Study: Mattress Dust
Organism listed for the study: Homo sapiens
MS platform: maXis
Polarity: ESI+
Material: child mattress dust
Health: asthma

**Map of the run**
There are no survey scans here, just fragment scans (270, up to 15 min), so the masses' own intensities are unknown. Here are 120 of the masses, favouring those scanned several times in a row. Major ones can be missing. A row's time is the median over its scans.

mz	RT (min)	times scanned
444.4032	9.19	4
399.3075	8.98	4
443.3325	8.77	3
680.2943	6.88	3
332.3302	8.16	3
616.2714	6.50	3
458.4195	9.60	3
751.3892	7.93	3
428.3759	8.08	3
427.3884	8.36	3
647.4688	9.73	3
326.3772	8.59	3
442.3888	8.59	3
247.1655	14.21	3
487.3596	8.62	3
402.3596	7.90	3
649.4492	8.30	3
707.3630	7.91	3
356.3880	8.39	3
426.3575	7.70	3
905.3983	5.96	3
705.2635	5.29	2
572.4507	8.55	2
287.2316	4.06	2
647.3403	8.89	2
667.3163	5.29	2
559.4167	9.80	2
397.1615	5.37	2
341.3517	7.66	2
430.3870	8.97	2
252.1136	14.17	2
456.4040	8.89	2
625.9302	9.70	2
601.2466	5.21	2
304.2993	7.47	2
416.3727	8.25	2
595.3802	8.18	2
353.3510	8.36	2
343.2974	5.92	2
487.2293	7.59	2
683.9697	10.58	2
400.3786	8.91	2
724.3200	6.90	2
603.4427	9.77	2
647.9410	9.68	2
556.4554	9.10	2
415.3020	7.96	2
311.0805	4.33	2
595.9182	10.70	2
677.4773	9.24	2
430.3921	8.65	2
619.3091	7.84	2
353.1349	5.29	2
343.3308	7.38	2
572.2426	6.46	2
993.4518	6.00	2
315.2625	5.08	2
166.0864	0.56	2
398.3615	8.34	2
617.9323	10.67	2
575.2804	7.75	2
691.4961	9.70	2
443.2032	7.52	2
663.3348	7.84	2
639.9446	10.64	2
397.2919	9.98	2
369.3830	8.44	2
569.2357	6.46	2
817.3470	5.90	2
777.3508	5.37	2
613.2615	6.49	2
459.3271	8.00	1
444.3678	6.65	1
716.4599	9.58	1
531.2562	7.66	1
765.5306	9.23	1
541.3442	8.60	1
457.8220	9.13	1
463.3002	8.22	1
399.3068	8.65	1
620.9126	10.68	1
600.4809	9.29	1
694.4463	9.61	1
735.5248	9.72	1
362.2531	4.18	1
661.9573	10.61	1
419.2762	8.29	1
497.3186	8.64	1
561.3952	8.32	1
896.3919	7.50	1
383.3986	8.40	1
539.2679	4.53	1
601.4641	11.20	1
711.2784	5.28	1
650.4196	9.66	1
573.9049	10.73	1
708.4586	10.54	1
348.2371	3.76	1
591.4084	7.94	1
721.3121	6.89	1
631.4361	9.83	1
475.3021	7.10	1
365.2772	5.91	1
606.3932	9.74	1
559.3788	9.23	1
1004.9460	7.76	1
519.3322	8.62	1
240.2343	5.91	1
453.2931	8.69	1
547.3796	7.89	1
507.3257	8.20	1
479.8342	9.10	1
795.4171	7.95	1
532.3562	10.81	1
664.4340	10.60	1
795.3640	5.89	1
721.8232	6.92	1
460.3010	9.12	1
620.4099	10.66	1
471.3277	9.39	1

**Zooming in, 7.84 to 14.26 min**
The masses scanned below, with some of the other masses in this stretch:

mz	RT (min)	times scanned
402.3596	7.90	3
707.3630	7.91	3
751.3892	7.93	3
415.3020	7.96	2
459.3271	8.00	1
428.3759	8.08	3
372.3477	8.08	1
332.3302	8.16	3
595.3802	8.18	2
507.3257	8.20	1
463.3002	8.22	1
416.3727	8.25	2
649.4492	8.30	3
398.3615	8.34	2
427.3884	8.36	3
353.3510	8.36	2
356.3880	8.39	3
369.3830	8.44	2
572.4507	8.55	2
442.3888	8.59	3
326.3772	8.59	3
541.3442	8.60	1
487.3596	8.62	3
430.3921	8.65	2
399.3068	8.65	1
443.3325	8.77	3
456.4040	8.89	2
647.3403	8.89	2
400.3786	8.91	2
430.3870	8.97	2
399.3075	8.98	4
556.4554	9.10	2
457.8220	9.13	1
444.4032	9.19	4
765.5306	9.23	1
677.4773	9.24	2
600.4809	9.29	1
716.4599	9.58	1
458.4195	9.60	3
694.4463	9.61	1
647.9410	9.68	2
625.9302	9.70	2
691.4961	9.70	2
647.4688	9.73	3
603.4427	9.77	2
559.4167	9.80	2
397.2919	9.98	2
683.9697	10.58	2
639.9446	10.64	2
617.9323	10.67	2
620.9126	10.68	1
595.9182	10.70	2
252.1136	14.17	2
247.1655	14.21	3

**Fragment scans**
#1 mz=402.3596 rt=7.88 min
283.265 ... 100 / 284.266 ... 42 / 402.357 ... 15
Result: Likely 2-hexadecanoyloxyethyl-bis(2-hydroxyethyl)-methylazanium, CCCCCCCCCCCCCCCC(=O)OCC[N+](C)(CCO)CCO or a close isomer (C23H48NO4, [M]+). Confidence 0.70.
Peak formulas, by exact mass:
  402.357 C23H48NO4+ precursor
  283.265 C18H35O2+

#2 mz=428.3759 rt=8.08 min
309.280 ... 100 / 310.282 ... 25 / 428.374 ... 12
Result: [M]+ of C25H50NO4; a weak lead is CCCCCCCCC=CCCCCCCCC(=O)OCC[N+](C)(CCO)CCO or something close to it. Confidence 0.59.
Peak formulas, by exact mass:
  428.374 C25H50NO4+ precursor
  309.280 C20H37O2+

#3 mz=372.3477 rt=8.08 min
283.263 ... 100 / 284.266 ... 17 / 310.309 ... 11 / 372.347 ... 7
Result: Likely formula C22H45NO3 ([M+H]+, ion C22H46NO3+). Confidence 0.82.
Structure candidates for C22H46NO3 [M]+, most likely first:
  11% 2-hexadecanoyloxyethyl-(2-hydroxyethyl)-dimethylazanium, CCCCCCCCCCCCCCCC(=O)OCC[N+](C)(C)CCO
  89% something else
Peak formulas, by exact mass:
  372.347 C22H46NO3+ precursor
  310.309 C20H40NO+ (loss of C2H6O2)
  283.263 C18H35O2+ (loss of C4H11NO)

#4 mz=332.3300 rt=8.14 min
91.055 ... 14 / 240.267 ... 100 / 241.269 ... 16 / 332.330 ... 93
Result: [M]+ of C23H42N; a weak lead is dodecyl-[(4-ethylphenyl)methyl]-dimethylazanium, CCCCCCCCCCCC[N+](C)(C)Cc1ccc(CC)cc1 or something close to it. This scan alone may not settle the call. Confidence 0.54.
Peak formulas, by exact mass:
  332.330 C23H42N+ precursor
  240.267 C16H34N+ (loss of C7H8)
  91.055 C7H7+

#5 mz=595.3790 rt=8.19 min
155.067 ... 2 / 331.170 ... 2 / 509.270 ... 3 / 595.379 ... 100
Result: Ion formula probably C33H55O9+. This scan alone may not settle the call.

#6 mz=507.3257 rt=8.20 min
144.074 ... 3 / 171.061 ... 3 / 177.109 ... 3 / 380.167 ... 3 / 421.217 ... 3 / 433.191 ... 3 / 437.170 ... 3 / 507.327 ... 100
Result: Ion formula probably C29H47O7+. This scan alone may not settle the call.

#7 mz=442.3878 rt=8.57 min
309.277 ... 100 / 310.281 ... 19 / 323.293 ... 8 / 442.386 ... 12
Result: Candidate ion formulas, none certain: C26H52NO4+ 0.63. Under C26H52NO4+: fragment formulas: 323.293 C21H39O2+, 309.277 C20H37O2+.

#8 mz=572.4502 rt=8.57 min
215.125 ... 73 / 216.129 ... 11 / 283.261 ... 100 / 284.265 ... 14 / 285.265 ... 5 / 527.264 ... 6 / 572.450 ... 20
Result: Ion formula probably C32H62NO7+. Confidence 0.67.
Structure candidates for C32H62NO7 [M]+, most likely first:
  14% CCCCCCCCCCCCCCCC(=O)OCC[N+](C)(CCO)CCOC(=O)CCCCCCCC(=O)O (in silico)
  86% something else
Peak formulas, by exact mass:
  572.450 C32H62NO7+ precursor
  283.261 C18H35O2+
  215.125 C11H19O4+

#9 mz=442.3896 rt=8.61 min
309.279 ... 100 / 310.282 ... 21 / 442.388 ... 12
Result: Ion formula probably C26H52NO4+. This scan alone may not settle the call. Confidence 0.87.
Peak formulas, by exact mass:
  442.388 C26H52NO4+ precursor
  309.279 C20H37O2+

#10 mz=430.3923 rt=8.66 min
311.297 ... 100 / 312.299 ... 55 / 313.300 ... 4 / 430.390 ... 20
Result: [M]+ of C25H52NO4; a weak lead is bis(2-hydroxyethyl)-methyl-(2-octadecanoyloxyethyl)azanium, CCCCCCCCCCCCCCCCCC(=O)OCC[N+](C)(CCO)CCO or something close to it. Confidence 0.62.
Peak formulas, by exact mass:
  430.390 C25H52NO4+ precursor
  311.297 C20H39O2+

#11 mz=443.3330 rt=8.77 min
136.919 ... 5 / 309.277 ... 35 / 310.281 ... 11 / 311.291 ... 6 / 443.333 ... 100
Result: Ion formula probably C25H45O6+. What was isolated is the M+2 isotope of that ion. Confidence 0.68.

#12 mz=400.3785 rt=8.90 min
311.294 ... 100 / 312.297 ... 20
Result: [M]+ of C24H50NO3; a weak lead is 2-hydroxyethyl-dimethyl-(2-octadecanoyloxyethyl)azanium, CCCCCCCCCCCCCCCCCC(=O)OCC[N+](C)(C)CCO or something close to it. Confidence 0.59.
Peak formulas, by exact mass:
  311.294 C20H39O2+ (loss of C4H11NO)

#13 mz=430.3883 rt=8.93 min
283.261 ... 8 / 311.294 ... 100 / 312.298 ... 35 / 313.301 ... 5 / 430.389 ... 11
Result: [M]+ of C25H52NO4; a weak lead is bis(2-hydroxyethyl)-methyl-(2-octadecanoyloxyethyl)azanium, CCCCCCCCCCCCCCCCCC(=O)OCC[N+](C)(CCO)CCO or something close to it. Confidence 0.62.
Peak formulas, by exact mass:
  430.389 C25H52NO4+ precursor
  311.294 C20H39O2+
  283.261 C18H35O2+

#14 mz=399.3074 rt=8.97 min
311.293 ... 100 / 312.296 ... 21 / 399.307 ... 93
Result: [M+Na]+ of C21H44O5; a weak lead is 2-[2-[2-(2-tridecan-7-yloxyethoxy)ethoxy]ethoxy]ethanol, CCCCCCC(CCCCCC)OCCOCCOCCOCCO or something close to it. This ion alone may not settle the call. Confidence 0.52.
Peak formulas, by exact mass:
  399.307 C21H44NaO5+ precursor
  311.293 C20H39O2+

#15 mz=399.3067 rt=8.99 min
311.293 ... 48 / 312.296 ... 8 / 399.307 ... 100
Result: [M+Na]+ of C21H44O5; a weak lead is 2-[2-[2-(2-tridecan-7-yloxyethoxy)ethoxy]ethoxy]ethanol, CCCCCCC(CCCCCC)OCCOCCOCCOCCO or something close to it. This ion alone may not settle the call. Confidence 0.52.
Peak formulas, by exact mass:
  399.307 C21H44NaO5+ precursor
  311.293 C20H39O2+

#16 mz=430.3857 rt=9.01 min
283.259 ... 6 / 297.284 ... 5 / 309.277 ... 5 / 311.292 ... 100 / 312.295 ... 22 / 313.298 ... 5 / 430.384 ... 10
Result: [M]+ of C25H52NO4; a weak lead is bis(2-hydroxyethyl)-methyl-(2-octadecanoyloxyethyl)azanium, CCCCCCCCCCCCCCCCCC(=O)OCC[N+](C)(CCO)CCO or something close to it. Confidence 0.62.
Peak formulas, by exact mass:
  430.384 C25H52NO4+ precursor
  311.292 C20H39O2+

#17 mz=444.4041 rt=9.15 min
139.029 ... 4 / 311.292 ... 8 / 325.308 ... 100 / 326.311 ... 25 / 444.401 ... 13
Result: Ion formula probably C26H54NO4+. Confidence 0.52.
Peak formulas, by exact mass:
  444.401 C26H54NO4+ precursor
  325.308 C21H41O2+
  311.292 C20H39O2+

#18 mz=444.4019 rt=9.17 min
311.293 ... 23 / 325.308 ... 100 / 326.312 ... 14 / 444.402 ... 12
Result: Ion formula probably C26H54NO4+. Confidence 0.52.
Peak formulas, by exact mass:
  444.402 C26H54NO4+ precursor
  325.308 C21H41O2+
  311.293 C20H39O2+

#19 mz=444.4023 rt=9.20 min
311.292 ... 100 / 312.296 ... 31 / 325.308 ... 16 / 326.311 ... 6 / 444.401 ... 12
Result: Ion formula probably C26H54NO4+. Confidence 0.68.
Structure candidates for C26H54NO4 [M]+, most likely first:
  11% CCCCCCCCCCCCCCCCCC(=O)OCC[N+](C)(C)CCOCCO (in silico)
  89% something else
Peak formulas, by exact mass:
  444.401 C26H54NO4+ precursor
  325.308 C21H41O2+
  311.292 C20H39O2+

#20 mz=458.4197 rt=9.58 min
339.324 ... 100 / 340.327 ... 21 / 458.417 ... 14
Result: Candidate ion formulas, none certain: C27H56NO4+ 0.42.

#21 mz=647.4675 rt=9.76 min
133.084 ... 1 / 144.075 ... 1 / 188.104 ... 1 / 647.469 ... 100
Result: Likely formula C33H68O10 ([M+Na]+, ion C33H68NaO10+). This ion alone may not settle the call. Confidence 0.87.
Peak formulas, by exact mass:
  647.469 C33H68NaO10+ precursor
  133.084 C6H13O3+

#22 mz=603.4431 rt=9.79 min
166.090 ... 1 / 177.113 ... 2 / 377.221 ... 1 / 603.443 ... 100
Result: Ion formula probably C31H64NaO9+. This scan alone may not settle the call.

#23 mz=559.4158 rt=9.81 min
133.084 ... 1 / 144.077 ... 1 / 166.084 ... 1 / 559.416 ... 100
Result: Ion formula probably C29H60NaO8+. This ion alone may not settle the call. Confidence 0.69.

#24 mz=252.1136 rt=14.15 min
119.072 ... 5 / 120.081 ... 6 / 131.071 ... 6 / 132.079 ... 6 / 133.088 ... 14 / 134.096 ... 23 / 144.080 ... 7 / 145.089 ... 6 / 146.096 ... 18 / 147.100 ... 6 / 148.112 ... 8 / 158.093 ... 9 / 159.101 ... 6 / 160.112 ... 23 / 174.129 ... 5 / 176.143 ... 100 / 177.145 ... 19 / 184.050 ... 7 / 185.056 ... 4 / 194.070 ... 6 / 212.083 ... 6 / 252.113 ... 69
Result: Candidate ion formulas, none certain: C14H19ClNO+ 0.18.

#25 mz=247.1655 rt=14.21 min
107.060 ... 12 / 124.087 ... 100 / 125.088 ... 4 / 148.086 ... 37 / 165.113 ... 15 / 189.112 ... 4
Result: Ion formula probably C12H19N6+. Confidence 0.74.
Peak formulas, by exact mass:
  189.112 C10H13N4+ (loss of C2H6N2)
  165.113 C8H13N4+ (loss of C4H6N2)
  148.086 C8H10N3+ (loss of C4H9N3)
  124.087 C6H10N3+
  107.060 C6H7N2+

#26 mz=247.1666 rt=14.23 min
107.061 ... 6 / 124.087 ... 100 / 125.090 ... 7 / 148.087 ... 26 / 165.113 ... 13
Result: Ion formula probably C12H19N6+. Confidence 0.74.
Peak formulas, by exact mass:
  165.113 C8H13N4+ (loss of C4H6N2)
  148.087 C8H10N3+ (loss of C4H9N3)
  124.087 C6H10N3+
  107.061 C6H7N2+

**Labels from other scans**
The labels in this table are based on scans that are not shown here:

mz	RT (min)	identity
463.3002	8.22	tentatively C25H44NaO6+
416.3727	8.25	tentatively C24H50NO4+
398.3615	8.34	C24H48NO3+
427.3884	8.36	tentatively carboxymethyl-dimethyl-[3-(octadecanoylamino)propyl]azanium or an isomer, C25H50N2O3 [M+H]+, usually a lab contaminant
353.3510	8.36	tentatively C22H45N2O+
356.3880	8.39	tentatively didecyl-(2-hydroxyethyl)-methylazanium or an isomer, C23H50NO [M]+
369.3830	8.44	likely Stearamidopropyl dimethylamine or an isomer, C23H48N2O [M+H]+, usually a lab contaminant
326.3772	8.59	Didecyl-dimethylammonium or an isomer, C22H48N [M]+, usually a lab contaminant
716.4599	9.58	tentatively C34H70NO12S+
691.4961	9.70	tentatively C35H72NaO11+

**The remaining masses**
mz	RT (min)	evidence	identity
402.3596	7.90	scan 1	likely 2-hexadecanoyloxyethyl-bis(2-hydroxyethyl)-methylazanium or an isomer, C23H48NO4 [M]+, usually a lab contaminant
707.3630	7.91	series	probably an ethoxylated polymer, one of a series with steps of C2H4O
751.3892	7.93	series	probably an ethoxylated polymer, one of a series with steps of C2H4O
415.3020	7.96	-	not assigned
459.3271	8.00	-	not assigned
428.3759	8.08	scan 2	tentatively CCCCCCCCC=CCCCCCCCC(=O)OCC[N+](C)(CCO)CCO or an isomer, C25H50NO4 [M]+, usually a lab contaminant
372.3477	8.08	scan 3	probably C22H45NO3 [M+H]+
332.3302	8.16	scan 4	tentatively dodecyl-[(4-ethylphenyl)methyl]-dimethylazanium or an isomer, C23H42N [M]+, usually a lab contaminant
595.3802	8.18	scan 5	tentatively C33H55O9+
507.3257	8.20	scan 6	tentatively C29H47O7+
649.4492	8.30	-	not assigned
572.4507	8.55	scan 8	tentatively C32H62NO7+
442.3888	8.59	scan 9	tentatively C26H52NO4+
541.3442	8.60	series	probably an ethoxylated polymer, one of a series with steps of C2H4O
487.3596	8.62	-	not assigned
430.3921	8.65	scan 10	tentatively bis(2-hydroxyethyl)-methyl-(2-octadecanoyloxyethyl)azanium or an isomer, C25H52NO4 [M]+, usually a lab contaminant
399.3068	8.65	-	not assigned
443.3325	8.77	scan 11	perhaps an isotope peak of C25H45O6+
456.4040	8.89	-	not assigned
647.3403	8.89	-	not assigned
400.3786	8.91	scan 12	tentatively 2-hydroxyethyl-dimethyl-(2-octadecanoyloxyethyl)azanium or an isomer, C24H50NO3 [M]+, usually a lab contaminant
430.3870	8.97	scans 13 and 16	tentatively bis(2-hydroxyethyl)-methyl-(2-octadecanoyloxyethyl)azanium or an isomer, C25H52NO4 [M]+, usually a lab contaminant
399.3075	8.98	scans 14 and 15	tentatively 2-[2-[2-(2-tridecan-7-yloxyethoxy)ethoxy]ethoxy]ethanol or an isomer, C21H44O5 [M+Na]+, usually a lab contaminant
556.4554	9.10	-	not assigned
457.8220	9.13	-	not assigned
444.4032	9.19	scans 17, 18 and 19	tentatively C26H54NO4+
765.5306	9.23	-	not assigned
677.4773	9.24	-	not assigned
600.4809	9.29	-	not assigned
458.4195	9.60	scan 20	not assigned
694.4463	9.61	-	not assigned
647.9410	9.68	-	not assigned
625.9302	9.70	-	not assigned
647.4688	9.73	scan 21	probably C33H68O10 [M+Na]+
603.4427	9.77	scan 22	tentatively C31H64NaO9+
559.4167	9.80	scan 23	tentatively C29H60NaO8+
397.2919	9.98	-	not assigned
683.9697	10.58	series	probably an ethoxylated polymer, one of a series with steps of C2H4O
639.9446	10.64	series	probably an ethoxylated polymer, one of a series with steps of C2H4O
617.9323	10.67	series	probably an ethoxylated polymer, one of a series with steps of C2H4O
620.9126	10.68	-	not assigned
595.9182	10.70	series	probably an ethoxylated polymer, one of a series with steps of C2H4O
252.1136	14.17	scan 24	not assigned
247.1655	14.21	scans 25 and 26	tentatively C12H19N6+